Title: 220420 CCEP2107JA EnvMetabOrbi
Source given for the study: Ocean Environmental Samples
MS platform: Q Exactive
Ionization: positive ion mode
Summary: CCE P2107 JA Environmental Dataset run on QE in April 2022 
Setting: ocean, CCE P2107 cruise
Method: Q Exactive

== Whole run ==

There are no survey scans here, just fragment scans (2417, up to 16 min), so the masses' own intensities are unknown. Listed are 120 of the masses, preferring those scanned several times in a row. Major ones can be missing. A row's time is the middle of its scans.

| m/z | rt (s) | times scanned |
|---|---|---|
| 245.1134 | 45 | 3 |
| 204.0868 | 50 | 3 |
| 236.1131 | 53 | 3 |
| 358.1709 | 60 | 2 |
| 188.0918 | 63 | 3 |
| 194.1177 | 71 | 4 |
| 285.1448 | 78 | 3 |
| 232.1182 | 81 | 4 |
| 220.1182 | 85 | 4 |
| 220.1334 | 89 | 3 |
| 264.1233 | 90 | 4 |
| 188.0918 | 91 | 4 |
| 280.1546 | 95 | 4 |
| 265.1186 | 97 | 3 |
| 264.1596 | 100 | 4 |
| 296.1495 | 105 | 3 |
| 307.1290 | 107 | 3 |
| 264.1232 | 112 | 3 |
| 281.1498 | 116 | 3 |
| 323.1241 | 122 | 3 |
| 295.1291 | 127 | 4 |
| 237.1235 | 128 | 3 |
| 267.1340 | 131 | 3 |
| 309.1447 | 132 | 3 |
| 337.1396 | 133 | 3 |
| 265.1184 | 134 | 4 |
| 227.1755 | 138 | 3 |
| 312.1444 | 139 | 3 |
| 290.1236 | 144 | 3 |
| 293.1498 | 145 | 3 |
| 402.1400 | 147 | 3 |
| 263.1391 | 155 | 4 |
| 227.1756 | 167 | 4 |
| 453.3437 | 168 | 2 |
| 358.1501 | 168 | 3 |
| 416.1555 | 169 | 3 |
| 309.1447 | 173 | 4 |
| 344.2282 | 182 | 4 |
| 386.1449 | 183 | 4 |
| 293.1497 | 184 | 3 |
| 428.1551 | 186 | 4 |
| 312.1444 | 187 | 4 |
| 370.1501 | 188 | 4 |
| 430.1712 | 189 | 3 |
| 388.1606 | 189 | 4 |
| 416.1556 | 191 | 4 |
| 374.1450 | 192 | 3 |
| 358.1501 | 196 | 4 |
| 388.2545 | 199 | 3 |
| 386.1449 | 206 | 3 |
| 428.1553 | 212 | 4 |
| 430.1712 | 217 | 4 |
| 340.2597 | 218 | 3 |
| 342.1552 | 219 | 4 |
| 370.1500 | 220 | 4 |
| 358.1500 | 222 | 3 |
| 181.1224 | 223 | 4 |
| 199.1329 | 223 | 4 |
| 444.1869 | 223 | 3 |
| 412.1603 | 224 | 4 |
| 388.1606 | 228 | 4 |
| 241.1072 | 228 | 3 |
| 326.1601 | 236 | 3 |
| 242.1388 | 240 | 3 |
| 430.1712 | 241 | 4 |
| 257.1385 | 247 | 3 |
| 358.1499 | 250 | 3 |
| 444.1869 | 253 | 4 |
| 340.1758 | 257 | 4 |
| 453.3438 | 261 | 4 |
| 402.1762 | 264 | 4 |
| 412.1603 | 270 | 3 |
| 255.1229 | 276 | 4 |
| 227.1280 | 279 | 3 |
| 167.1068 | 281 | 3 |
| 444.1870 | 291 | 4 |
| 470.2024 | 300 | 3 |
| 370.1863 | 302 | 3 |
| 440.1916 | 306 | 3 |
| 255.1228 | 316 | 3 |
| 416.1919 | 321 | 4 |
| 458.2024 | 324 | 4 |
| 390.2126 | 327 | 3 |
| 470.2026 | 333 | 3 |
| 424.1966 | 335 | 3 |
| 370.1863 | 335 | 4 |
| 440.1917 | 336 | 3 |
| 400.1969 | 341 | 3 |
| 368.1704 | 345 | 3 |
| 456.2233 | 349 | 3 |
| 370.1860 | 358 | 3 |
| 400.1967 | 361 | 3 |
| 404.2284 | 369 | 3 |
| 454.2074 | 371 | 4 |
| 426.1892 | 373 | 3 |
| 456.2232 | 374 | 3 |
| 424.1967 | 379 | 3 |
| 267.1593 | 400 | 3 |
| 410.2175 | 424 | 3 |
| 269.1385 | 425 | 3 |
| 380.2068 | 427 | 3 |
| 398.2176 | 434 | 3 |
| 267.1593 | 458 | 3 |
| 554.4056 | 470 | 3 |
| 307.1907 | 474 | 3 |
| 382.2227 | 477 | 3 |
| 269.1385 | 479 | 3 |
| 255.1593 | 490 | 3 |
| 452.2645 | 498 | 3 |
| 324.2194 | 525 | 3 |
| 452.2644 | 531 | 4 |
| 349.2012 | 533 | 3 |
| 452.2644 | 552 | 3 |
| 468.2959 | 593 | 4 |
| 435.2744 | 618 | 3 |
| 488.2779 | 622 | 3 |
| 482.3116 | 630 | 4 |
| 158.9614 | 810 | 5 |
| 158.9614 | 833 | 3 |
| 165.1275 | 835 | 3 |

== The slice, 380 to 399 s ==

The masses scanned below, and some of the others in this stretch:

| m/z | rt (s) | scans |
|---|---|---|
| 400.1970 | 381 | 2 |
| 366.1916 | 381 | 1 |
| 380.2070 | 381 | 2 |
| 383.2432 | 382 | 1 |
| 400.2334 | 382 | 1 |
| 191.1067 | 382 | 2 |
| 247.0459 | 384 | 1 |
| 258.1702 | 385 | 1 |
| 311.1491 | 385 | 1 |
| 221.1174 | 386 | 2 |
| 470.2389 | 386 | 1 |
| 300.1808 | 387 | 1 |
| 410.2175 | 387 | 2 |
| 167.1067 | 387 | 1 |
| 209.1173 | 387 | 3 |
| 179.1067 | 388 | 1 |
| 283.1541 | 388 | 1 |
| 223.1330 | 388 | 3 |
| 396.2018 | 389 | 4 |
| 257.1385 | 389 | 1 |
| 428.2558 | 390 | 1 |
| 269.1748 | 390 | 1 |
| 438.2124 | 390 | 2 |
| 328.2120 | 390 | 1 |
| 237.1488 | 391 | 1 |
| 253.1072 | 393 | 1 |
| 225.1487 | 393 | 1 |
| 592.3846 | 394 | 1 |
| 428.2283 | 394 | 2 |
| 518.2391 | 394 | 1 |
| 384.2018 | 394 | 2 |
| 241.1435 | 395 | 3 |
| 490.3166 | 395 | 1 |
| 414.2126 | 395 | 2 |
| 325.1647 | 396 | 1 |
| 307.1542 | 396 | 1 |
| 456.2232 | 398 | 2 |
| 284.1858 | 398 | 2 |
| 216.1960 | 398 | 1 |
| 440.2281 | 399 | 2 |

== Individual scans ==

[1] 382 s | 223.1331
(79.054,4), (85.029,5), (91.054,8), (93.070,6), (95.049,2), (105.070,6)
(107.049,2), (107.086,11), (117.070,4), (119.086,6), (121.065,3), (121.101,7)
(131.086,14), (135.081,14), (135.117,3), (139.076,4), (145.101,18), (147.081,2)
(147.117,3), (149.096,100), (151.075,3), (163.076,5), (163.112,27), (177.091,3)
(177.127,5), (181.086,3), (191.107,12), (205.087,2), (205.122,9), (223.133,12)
Level 3: related to the [M+H]+ ion of Methyl jasmonate, CCC=CCC1C(=O)CCC1CC(=O)OC, with -H2 (-2.0157 Da). Formula C13H18O3, [M+H]+. The formula is firmer than the structure.
Annotated peaks:
m/z 223.133 C13H19O3+ precursor
m/z 205.122 C13H17O2+ loss of H2O
m/z 191.107 C12H15O2+ loss of CH4O
m/z 163.112 C11H15O+ loss of C2H4O2
m/z 163.076 C10H11O2+ loss of C3H8O
m/z 151.075 C9H11O2+ loss of C4H8O
m/z 147.117 C11H15+ loss of C2H4O3
m/z 147.081 C10H11O+ loss of C3H8O2
m/z 121.065 C8H9O+
m/z 119.086 C9H11+
m/z 117.070 C9H9+
m/z 107.086 C8H11+
m/z 107.049 C7H7O+
m/z 105.070 C8H9+
m/z 95.049 C6H7O+
m/z 93.070 C7H9+
m/z 91.054 C7H7+
m/z 79.054 C6H7+

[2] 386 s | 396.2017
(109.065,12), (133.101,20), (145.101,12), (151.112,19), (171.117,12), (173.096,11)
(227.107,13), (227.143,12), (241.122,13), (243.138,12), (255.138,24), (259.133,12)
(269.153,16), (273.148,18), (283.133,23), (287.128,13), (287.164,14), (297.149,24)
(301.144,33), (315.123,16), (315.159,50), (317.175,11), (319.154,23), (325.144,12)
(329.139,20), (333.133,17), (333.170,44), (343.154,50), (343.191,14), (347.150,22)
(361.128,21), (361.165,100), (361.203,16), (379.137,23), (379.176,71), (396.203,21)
Ion formula C20H30NO7+; adduct and structure open. Confidence 1.00.
Annotated peaks:
m/z 396.203 C20H30NO7+ precursor
m/z 379.176 C20H27O7+ loss of NH3
m/z 361.165 C20H25O6+ loss of H2O + NH3
m/z 347.150 C19H23O6+
m/z 343.154 C20H23O5+ loss of 2 H2O + NH3
m/z 333.170 C19H25O5+ loss of CH5NO2
m/z 333.133 C18H21O6+
m/z 329.139 C19H21O5+
m/z 325.144 C20H21O4+
m/z 319.154 C18H23O5+ loss of C2H7NO2
m/z 317.175 C19H25O4+ loss of CH5NO3
m/z 315.159 C19H23O4+
m/z 315.123 C18H19O5+
m/z 301.144 C18H21O4+
m/z 297.149 C19H21O3+
m/z 287.164 C18H23O3+
m/z 287.128 C17H19O4+
m/z 283.133 C18H19O3+
m/z 273.148 C17H21O3+
m/z 269.153 C18H21O2+
m/z 259.133 C16H19O3+
m/z 255.138 C17H19O2+
m/z 243.138 C16H19O2+
m/z 227.143 C16H19O+
m/z 173.096 C12H13O+
m/z 171.117 C13H15+
m/z 151.112 C10H15O+
m/z 109.065 C7H9O+

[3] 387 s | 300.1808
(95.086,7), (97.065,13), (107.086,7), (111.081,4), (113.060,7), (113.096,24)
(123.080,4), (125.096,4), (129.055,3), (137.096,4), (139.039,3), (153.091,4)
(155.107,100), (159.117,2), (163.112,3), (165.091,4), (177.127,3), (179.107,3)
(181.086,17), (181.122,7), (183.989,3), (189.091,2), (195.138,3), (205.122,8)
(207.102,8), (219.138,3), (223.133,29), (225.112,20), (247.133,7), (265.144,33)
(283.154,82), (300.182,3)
C15H26NO5+; most likely C15H22O5 as [M+NH4]+. No structure assigned. Confidence 0.99.
Annotated peaks:
m/z 300.182 C15H26NO5+ precursor
m/z 283.154 C15H23O5+ loss of NH3
m/z 265.144 C15H21O4+ loss of H2O + NH3
m/z 247.133 C15H19O3+ loss of 2 H2O + NH3
m/z 225.112 C12H17O4+ loss of C3H9NO
m/z 223.133 C13H19O3+ loss of C2H7NO2
m/z 207.102 C12H15O3+
m/z 205.122 C13H17O2+
m/z 181.122 C11H17O2+
m/z 181.086 C10H13O3+
m/z 155.107 C9H15O2+
m/z 153.091 C9H13O2+
m/z 125.096 C8H13O+
m/z 123.080 C8H11O+
m/z 113.096 C7H13O+
m/z 113.060 C6H9O2+
m/z 107.086 C8H11+
m/z 97.065 C6H9O+
m/z 95.086 C7H11+

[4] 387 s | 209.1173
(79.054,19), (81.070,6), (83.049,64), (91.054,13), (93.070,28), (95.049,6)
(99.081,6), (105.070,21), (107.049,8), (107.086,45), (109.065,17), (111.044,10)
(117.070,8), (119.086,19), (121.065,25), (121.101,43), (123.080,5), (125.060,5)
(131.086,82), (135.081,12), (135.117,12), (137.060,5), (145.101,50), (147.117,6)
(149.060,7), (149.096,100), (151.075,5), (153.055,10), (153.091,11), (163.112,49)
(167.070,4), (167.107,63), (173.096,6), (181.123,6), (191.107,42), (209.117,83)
Ion formula C12H17O3+; adduct and structure open. Confidence 1.00.
Annotated peaks:
m/z 209.117 C12H17O3+ precursor
m/z 191.107 C12H15O2+ loss of H2O
m/z 181.123 C11H17O2+ loss of CO
m/z 173.096 C12H13O+ loss of 2 H2O
m/z 167.107 C10H15O2+ loss of C2H2O
m/z 167.070 C9H11O3+ loss of C3H6
m/z 163.112 C11H15O+ loss of CH2O2
m/z 153.091 C9H13O2+ loss of C3H4O
m/z 153.055 C8H9O3+ loss of C4H8
m/z 151.075 C9H11O2+ loss of C3H6O
m/z 149.060 C9H9O2+ loss of C3H8O
m/z 147.117 C11H15+ loss of CH2O3
m/z 137.060 C8H9O2+ loss of C4H8O
m/z 135.117 C10H15+ loss of C2H2O3
m/z 135.081 C9H11O+ loss of C3H6O2
m/z 125.060 C7H9O2+ loss of C5H8O
m/z 123.080 C8H11O+ loss of C4H6O2
m/z 121.065 C8H9O+ loss of C4H8O2
m/z 119.086 C9H11+ loss of C3H6O3
m/z 117.070 C9H9+ loss of C3H8O3
m/z 111.044 C6H7O2+ loss of C6H10O
m/z 109.065 C7H9O+
m/z 107.086 C8H11+
m/z 107.049 C7H7O+
m/z 105.070 C8H9+
m/z 99.081 C6H11O+
m/z 95.049 C6H7O+
m/z 93.070 C7H9+
m/z 91.054 C7H7+
m/z 83.049 C5H7O+
m/z 81.070 C6H9+
m/z 79.054 C6H7+

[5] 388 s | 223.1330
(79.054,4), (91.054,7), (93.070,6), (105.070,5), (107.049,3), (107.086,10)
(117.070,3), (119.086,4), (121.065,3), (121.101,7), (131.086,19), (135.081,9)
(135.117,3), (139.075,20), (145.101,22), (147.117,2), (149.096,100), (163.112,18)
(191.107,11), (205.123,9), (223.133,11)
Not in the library, but it fragments like Methyl jasmonate (CCC=CCC1C(=O)CCC1CC(=O)OC) offset by -2.0157 = -H2. So [M+H]+ of C13H18O3. Reads as two fewer hydrogens (one more ring or double bond). The scaffold is a hypothesis.
Annotated peaks:
m/z 223.133 C13H19O3+ precursor
m/z 205.123 C13H17O2+ loss of H2O
m/z 191.107 C12H15O2+ loss of CH4O
m/z 163.112 C11H15O+ loss of C2H4O2
m/z 147.117 C11H15+ loss of C2H4O3
m/z 139.075 C8H11O2+ loss of C5H8O
m/z 121.065 C8H9O+
m/z 119.086 C9H11+
m/z 117.070 C9H9+
m/z 107.086 C8H11+
m/z 107.049 C7H7O+
m/z 105.070 C8H9+
m/z 93.070 C7H9+
m/z 91.054 C7H7+
m/z 79.054 C6H7+

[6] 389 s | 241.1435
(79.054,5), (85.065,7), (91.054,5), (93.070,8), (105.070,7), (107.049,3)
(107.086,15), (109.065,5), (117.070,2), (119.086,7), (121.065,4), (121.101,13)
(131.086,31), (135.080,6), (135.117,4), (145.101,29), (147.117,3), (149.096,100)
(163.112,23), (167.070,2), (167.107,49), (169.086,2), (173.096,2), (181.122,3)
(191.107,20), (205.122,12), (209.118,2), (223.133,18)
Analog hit: 12-hydroxyjasmonic acid | O=C(O)CC1CCC(=O)C1CC=CCCO | [M+H]+ | delta +14.0157 | +CH2. That gives C13H20O4 ([M+H]+). The formula is firmer than the structure.
Annotated peaks:
m/z 223.133 C13H19O3+ loss of H2O
m/z 209.118 C12H17O3+ loss of CH4O
m/z 205.122 C13H17O2+ loss of 2 H2O
m/z 191.107 C12H15O2+
m/z 181.122 C11H17O2+ loss of C2H4O2
m/z 173.096 C12H13O+
m/z 169.086 C9H13O3+ loss of C4H8O
m/z 167.107 C10H15O2+ loss of C3H6O2
m/z 167.070 C9H11O3+ loss of C4H10O
m/z 163.112 C11H15O+ loss of C2H6O3
m/z 135.117 C10H15+
m/z 135.080 C9H11O+
m/z 121.065 C8H9O+
m/z 119.086 C9H11+
m/z 117.070 C9H9+
m/z 109.065 C7H9O+
m/z 107.086 C8H11+
m/z 107.049 C7H7O+
m/z 105.070 C8H9+
m/z 93.070 C7H9+
m/z 91.054 C7H7+
m/z 85.065 C5H9O+
m/z 79.054 C6H7+

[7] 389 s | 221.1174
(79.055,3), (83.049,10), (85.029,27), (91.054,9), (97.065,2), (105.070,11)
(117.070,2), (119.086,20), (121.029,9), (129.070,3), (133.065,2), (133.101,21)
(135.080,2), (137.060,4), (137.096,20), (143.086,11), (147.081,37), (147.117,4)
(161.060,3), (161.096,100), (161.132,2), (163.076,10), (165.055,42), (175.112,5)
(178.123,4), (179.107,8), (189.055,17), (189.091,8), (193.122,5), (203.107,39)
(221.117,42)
Ion formula C13H17O3+; adduct and structure open. Confidence 1.00.
Annotated peaks:
m/z 221.117 C13H17O3+ precursor
m/z 203.107 C13H15O2+ loss of H2O
m/z 193.122 C12H17O2+ loss of CO
m/z 189.091 C12H13O2+ loss of CH4O
m/z 179.107 C11H15O2+ loss of C2H2O
m/z 175.112 C12H15O+ loss of CH2O2
m/z 165.055 C9H9O3+ loss of C4H8
m/z 163.076 C10H11O2+ loss of C3H6O
m/z 161.096 C11H13O+ loss of C2H4O2
m/z 147.117 C11H15+ loss of C2H2O3
m/z 147.081 C10H11O+ loss of C3H6O2
m/z 143.086 C11H11+ loss of C2H6O3
m/z 137.096 C9H13O+ loss of C4H4O2
m/z 121.029 C7H5O2+
m/z 119.086 C9H11+
m/z 105.070 C8H9+
m/z 91.054 C7H7+
m/z 85.029 C4H5O2+
m/z 83.049 C5H7O+

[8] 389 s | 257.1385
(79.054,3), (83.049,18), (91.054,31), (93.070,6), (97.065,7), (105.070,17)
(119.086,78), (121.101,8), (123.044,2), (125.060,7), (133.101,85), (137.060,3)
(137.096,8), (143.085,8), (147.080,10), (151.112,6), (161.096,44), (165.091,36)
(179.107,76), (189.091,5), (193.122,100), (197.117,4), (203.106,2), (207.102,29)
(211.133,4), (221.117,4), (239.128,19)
C13H21O5+; most likely C13H20O5 as [M+H]+. No structure assigned. Confidence 0.97.
Annotated peaks:
m/z 239.128 C13H19O4+ loss of H2O
m/z 221.117 C13H17O3+ loss of 2 H2O
m/z 211.133 C12H19O3+ loss of CH2O2
m/z 207.102 C12H15O3+
m/z 197.117 C11H17O3+ loss of C2H4O2
m/z 193.122 C12H17O2+ loss of CH2O2 + H2O
m/z 189.091 C12H13O2+
m/z 179.107 C11H15O2+ loss of C2H6O3
m/z 165.091 C10H13O2+ loss of C3H8O3
m/z 161.096 C11H13O+
m/z 151.112 C10H15O+
m/z 147.080 C10H11O+
m/z 143.085 C11H11+
m/z 137.096 C9H13O+
m/z 125.060 C7H9O2+
m/z 119.086 C9H11+
m/z 105.070 C8H9+
m/z 97.065 C6H9O+
m/z 93.070 C7H9+
m/z 91.054 C7H7+
m/z 83.049 C5H7O+

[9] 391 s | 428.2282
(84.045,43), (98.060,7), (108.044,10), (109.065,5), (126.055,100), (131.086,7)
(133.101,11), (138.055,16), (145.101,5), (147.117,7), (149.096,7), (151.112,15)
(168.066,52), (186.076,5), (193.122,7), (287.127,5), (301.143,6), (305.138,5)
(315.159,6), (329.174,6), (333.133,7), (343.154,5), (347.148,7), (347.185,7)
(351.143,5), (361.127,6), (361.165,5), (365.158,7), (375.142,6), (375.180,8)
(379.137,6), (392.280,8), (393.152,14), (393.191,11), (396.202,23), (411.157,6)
Best ion formula, uncertain: C21H34NO8+. Confidence 0.52.
Annotated peaks:
m/z 396.202 C20H30NO7+ loss of CH4O
m/z 393.191 C21H29O7+ loss of H2O + NH3
m/z 375.180 C21H27O6+ loss of 2 H2O + NH3
m/z 361.165 C20H25O6+
m/z 347.185 C20H27O5+
m/z 343.154 C20H23O5+
m/z 333.133 C18H21O6+
m/z 329.174 C20H25O4+
m/z 315.159 C19H23O4+
m/z 301.143 C18H21O4+
m/z 193.122 C12H17O2+
m/z 186.076 C8H12NO4+
m/z 168.066 C8H10NO3+
m/z 151.112 C10H15O+
m/z 147.117 C11H15+
m/z 109.065 C7H9O+

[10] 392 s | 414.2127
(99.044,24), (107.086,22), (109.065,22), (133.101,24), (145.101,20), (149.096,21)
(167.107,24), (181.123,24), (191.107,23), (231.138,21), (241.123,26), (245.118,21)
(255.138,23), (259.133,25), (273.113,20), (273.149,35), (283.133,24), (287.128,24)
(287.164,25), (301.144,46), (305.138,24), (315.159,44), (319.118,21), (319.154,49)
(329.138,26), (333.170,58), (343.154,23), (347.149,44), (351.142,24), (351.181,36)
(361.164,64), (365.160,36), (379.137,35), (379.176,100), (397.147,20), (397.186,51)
C20H32NO8+; most likely C20H28O8 as [M+NH4]+. No structure assigned. Confidence 0.96.
Annotated peaks:
m/z 397.186 C20H29O8+ loss of NH3
m/z 379.176 C20H27O7+ loss of H2O + NH3
m/z 365.160 C19H25O7+
m/z 361.164 C20H25O6+ loss of 2 H2O + NH3
m/z 351.181 C19H27O6+ loss of CH5NO2
m/z 347.149 C19H23O6+
m/z 343.154 C20H23O5+
m/z 333.170 C19H25O5+
m/z 329.138 C19H21O5+
m/z 319.154 C18H23O5+
m/z 319.118 C17H19O6+
m/z 315.159 C19H23O4+
m/z 305.138 C17H21O5+
m/z 301.144 C18H21O4+
m/z 287.164 C18H23O3+
m/z 287.128 C17H19O4+
m/z 283.133 C18H19O3+
m/z 273.149 C17H21O3+
m/z 255.138 C17H19O2+
m/z 231.138 C15H19O2+
m/z 191.107 C12H15O2+
m/z 181.123 C11H17O2+
m/z 167.107 C10H15O2+
m/z 109.065 C7H9O+
m/z 107.086 C8H11+
m/z 99.044 C5H7O2+

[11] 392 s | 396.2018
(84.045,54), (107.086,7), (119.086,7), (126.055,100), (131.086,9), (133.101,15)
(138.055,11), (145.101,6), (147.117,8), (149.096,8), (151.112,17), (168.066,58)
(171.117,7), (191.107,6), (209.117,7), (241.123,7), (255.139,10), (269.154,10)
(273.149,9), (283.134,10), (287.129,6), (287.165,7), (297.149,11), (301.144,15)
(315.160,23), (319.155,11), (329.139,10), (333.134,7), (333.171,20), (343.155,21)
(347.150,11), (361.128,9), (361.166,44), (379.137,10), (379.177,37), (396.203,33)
Ion formula C20H30NO7+; adduct and structure open. Confidence 1.00.
Annotated peaks:
m/z 396.203 C20H30NO7+ precursor
m/z 361.166 C20H25O6+ loss of H2O + NH3
m/z 347.150 C19H23O6+
m/z 343.155 C20H23O5+ loss of 2 H2O + NH3
m/z 333.171 C19H25O5+ loss of CH5NO2
m/z 333.134 C18H21O6+
m/z 329.139 C19H21O5+
m/z 319.155 C18H23O5+ loss of C2H7NO2
m/z 315.160 C19H23O4+
m/z 301.144 C18H21O4+
m/z 297.149 C19H21O3+
m/z 287.165 C18H23O3+
m/z 287.129 C17H19O4+
m/z 283.134 C18H19O3+
m/z 273.149 C17H21O3+
m/z 269.154 C18H21O2+
m/z 255.139 C17H19O2+
m/z 209.117 C12H17O3+
m/z 191.107 C12H15O2+
m/z 171.117 C13H15+
m/z 168.066 C8H10NO3+
m/z 151.112 C10H15O+
m/z 147.117 C11H15+
m/z 119.086 C9H11+
m/z 107.086 C8H11+

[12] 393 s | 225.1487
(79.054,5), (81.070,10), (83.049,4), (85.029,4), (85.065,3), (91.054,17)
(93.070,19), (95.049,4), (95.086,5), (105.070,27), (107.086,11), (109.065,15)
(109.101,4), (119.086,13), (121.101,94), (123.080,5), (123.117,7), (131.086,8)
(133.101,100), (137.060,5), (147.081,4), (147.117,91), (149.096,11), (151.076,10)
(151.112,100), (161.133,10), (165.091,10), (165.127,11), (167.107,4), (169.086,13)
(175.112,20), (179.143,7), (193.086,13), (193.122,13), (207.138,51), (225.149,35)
C13H21O3+; most likely C13H20O3 as [M+H]+. No structure assigned. Confidence 0.95.
Ranked candidates for C13H20O3 [M+H]+:
Methyl jasmonate, CCC=CCC1C(=O)CCC1CC(=O)OC, p=22%
something else, p=78%
Annotated peaks:
m/z 225.149 C13H21O3+ precursor
m/z 207.138 C13H19O2+ loss of H2O
m/z 193.122 C12H17O2+ loss of CH4O
m/z 179.143 C12H19O+ loss of CH2O2
m/z 175.112 C12H15O+
m/z 169.086 C9H13O3+ loss of C4H8
m/z 165.127 C11H17O+ loss of C2H4O2
m/z 165.091 C10H13O2+ loss of C3H8O
m/z 161.133 C12H17+ loss of CH2O2 + H2O
m/z 151.112 C10H15O+ loss of C3H6O2
m/z 151.076 C9H11O2+ loss of C4H10O
m/z 147.117 C11H15+ loss of C2H6O3
m/z 137.060 C8H9O2+ loss of C5H12O
m/z 123.117 C9H15+
m/z 123.080 C8H11O+
m/z 119.086 C9H11+
m/z 109.101 C8H13+
m/z 109.065 C7H9O+
m/z 107.086 C8H11+
m/z 105.070 C8H9+
m/z 95.086 C7H11+
m/z 95.049 C6H7O+
m/z 93.070 C7H9+
m/z 91.054 C7H7+
m/z 83.049 C5H7O+
m/z 81.070 C6H9+
m/z 79.054 C6H7+

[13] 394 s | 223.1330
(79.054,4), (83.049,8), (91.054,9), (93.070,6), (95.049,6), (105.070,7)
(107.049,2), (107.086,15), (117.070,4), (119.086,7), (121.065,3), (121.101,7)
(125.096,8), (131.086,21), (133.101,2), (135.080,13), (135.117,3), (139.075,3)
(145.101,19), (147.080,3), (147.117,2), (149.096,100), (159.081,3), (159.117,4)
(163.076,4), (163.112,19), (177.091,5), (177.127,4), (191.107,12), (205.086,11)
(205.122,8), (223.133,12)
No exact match. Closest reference: Methyl jasmonate, CCC=CCC1C(=O)CCC1CC(=O)OC ([M+H]+ 225.1485), shifted by -2.0157 (-H2). So [M+H]+ of C13H18O3. The link is tentative.
Annotated peaks:
m/z 223.133 C13H19O3+ precursor
m/z 205.122 C13H17O2+ loss of H2O
m/z 191.107 C12H15O2+ loss of CH4O
m/z 163.112 C11H15O+ loss of C2H4O2
m/z 163.076 C10H11O2+ loss of C3H8O
m/z 159.117 C12H15+ loss of CH2O2 + H2O
m/z 147.117 C11H15+ loss of C2H4O3
m/z 147.080 C10H11O+ loss of C3H8O2
m/z 121.065 C8H9O+
m/z 119.086 C9H11+
m/z 117.070 C9H9+
m/z 107.086 C8H11+
m/z 107.049 C7H7O+
m/z 105.070 C8H9+
m/z 95.049 C6H7O+
m/z 93.070 C7H9+
m/z 91.054 C7H7+
m/z 83.049 C5H7O+
m/z 79.054 C6H7+

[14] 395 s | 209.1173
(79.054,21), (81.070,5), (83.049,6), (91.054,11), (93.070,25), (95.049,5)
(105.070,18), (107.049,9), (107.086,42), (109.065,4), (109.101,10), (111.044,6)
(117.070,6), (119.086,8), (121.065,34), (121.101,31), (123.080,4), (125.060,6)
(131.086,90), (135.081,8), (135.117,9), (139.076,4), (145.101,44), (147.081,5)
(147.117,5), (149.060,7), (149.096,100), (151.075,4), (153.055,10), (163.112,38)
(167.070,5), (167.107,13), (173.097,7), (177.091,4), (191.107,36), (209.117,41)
Ion formula C12H17O3+; adduct and structure open. Confidence 1.00.
Annotated peaks:
m/z 209.117 C12H17O3+ precursor
m/z 191.107 C12H15O2+ loss of H2O
m/z 173.097 C12H13O+ loss of 2 H2O
m/z 167.107 C10H15O2+ loss of C2H2O
m/z 167.070 C9H11O3+ loss of C3H6
m/z 163.112 C11H15O+ loss of CH2O2
m/z 153.055 C8H9O3+ loss of C4H8
m/z 151.075 C9H11O2+ loss of C3H6O
m/z 149.060 C9H9O2+ loss of C3H8O
m/z 147.117 C11H15+ loss of CH2O3
m/z 147.081 C10H11O+ loss of C2H6O2
m/z 139.076 C8H11O2+ loss of C4H6O
m/z 135.117 C10H15+ loss of C2H2O3
m/z 135.081 C9H11O+ loss of C3H6O2
m/z 125.060 C7H9O2+ loss of C5H8O
m/z 121.065 C8H9O+ loss of C4H8O2
m/z 119.086 C9H11+ loss of C3H6O3
m/z 117.070 C9H9+ loss of C3H8O3
m/z 111.044 C6H7O2+ loss of C6H10O
m/z 109.101 C8H13+
m/z 109.065 C7H9O+
m/z 107.086 C8H11+
m/z 107.049 C7H7O+
m/z 105.070 C8H9+
m/z 95.049 C6H7O+
m/z 93.070 C7H9+
m/z 91.054 C7H7+
m/z 83.049 C5H7O+
m/z 81.070 C6H9+
m/z 79.054 C6H7+

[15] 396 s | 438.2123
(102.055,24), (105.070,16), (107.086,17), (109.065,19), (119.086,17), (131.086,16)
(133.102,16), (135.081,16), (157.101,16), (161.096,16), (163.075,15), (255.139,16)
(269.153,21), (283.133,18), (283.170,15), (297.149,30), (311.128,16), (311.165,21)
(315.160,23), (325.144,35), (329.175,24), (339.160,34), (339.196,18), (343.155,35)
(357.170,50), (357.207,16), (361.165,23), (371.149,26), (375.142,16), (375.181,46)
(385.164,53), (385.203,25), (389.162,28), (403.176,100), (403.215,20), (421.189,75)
Ion formula C22H32NO8+; adduct and structure open. Confidence 1.00.
Annotated peaks:
m/z 403.176 C22H27O7+ loss of H2O + NH3
m/z 385.164 C22H25O6+ loss of 2 H2O + NH3
m/z 375.181 C21H27O6+ loss of CH5NO2
m/z 371.149 C21H23O6+
m/z 361.165 C20H25O6+ loss of C2H7NO2
m/z 357.170 C21H25O5+
m/z 343.155 C20H23O5+
m/z 339.160 C21H23O4+
m/z 329.175 C20H25O4+
m/z 325.144 C20H21O4+
m/z 315.160 C19H23O4+
m/z 311.165 C20H23O3+
m/z 311.128 C19H19O4+
m/z 297.149 C19H21O3+
m/z 283.170 C19H23O2+
m/z 269.153 C18H21O2+
m/z 163.075 C10H11O2+
m/z 161.096 C11H13O+
m/z 157.101 C12H13+
m/z 135.081 C9H11O+
m/z 119.086 C9H11+
m/z 109.065 C7H9O+
m/z 107.086 C8H11+
m/z 105.070 C8H9+

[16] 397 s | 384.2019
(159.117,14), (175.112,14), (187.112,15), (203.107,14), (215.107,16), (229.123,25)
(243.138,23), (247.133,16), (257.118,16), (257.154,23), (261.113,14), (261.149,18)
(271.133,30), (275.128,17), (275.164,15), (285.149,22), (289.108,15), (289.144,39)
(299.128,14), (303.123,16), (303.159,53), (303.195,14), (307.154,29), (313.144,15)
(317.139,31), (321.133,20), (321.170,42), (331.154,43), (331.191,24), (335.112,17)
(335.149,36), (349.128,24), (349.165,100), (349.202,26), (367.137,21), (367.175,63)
C19H30NO7+; most likely C19H26O7 as [M+NH4]+. No structure assigned. Confidence 0.98.
Annotated peaks:
m/z 367.175 C19H27O7+ loss of NH3
m/z 349.165 C19H25O6+ loss of H2O + NH3
m/z 335.149 C18H23O6+
m/z 331.154 C19H23O5+ loss of 2 H2O + NH3
m/z 321.170 C18H25O5+ loss of CH5NO2
m/z 321.133 C17H21O6+
m/z 317.139 C18H21O5+
m/z 313.144 C19H21O4+
m/z 307.154 C17H23O5+ loss of C2H7NO2
m/z 303.159 C18H23O4+
m/z 303.123 C17H19O5+
m/z 299.128 C18H19O4+
m/z 289.144 C17H21O4+
m/z 289.108 C16H17O5+
m/z 285.149 C18H21O3+
m/z 275.164 C17H23O3+
m/z 275.128 C16H19O4+
m/z 271.133 C17H19O3+
m/z 261.149 C16H21O3+
m/z 257.154 C17H21O2+
m/z 257.118 C16H17O3+
m/z 247.133 C15H19O3+
m/z 243.138 C16H19O2+
m/z 203.107 C13H15O2+
m/z 187.112 C13H15O+
m/z 175.112 C12H15O+
m/z 159.117 C12H15+

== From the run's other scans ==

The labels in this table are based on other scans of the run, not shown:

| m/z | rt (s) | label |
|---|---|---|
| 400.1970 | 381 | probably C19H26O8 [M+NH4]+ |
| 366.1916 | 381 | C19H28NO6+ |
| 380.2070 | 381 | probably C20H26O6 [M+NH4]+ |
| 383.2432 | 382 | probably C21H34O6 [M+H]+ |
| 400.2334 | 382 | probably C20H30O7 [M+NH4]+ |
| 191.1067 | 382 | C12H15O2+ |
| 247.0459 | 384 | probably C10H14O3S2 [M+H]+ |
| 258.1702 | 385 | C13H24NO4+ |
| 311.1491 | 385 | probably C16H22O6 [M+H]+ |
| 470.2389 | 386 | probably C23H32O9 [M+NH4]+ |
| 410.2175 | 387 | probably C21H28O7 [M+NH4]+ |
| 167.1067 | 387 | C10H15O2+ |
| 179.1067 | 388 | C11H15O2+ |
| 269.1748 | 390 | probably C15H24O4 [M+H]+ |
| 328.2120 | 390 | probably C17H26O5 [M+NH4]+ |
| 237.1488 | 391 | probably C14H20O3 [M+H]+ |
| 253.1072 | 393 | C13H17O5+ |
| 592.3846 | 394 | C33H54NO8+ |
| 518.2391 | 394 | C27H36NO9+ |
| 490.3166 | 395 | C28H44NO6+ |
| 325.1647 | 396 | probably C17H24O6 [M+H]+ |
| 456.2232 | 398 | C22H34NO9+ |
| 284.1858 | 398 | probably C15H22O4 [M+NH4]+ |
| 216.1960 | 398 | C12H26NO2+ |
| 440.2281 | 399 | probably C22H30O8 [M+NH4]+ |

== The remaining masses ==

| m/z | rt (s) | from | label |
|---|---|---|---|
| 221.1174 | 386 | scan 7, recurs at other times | C13H17O3+ (perhaps background, or a peak's tail) |
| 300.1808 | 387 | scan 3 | probably C15H22O5 [M+NH4]+ |
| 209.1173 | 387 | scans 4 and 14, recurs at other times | C12H17O3+ (perhaps background, or a peak's tail) |
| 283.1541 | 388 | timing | probably [M+H]+ of the molecule that gives 300.1808 (C15H22O5) |
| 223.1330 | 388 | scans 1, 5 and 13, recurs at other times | probably C13H18O3 [M+H]+ (perhaps background, or a peak's tail) |
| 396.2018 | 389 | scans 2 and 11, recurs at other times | C20H30NO7+ (perhaps background, or a peak's tail) |
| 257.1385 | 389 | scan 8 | probably C13H20O5 [M+H]+ |
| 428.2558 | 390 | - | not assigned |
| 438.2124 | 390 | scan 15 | C22H32NO8+ |
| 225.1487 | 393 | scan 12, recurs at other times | probably C13H20O3 [M+H]+ (perhaps background, or a peak's tail) |
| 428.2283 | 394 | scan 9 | tentatively C21H34NO8+ |
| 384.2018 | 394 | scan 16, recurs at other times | probably C19H26O7 [M+NH4]+ (perhaps background, or a peak's tail) |
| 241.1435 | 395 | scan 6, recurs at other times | probably C13H20O4 [M+H]+ (perhaps background, or a peak's tail) |
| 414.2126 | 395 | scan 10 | probably C20H28O8 [M+NH4]+ |
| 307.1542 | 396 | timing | probably [M+H-H2O]+ of the molecule that gives 325.1647 (C17H24O6) |

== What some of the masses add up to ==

- At 387 s, 2 masses probably come from one molecule, C15H22O5: 300.1808 [M+NH4]+ and 283.1541 [M+H]+.
- At 396 s, 2 masses probably come from one molecule, C17H24O6: 325.1647 [M+H]+ and 307.1542 [M+H-H2O]+.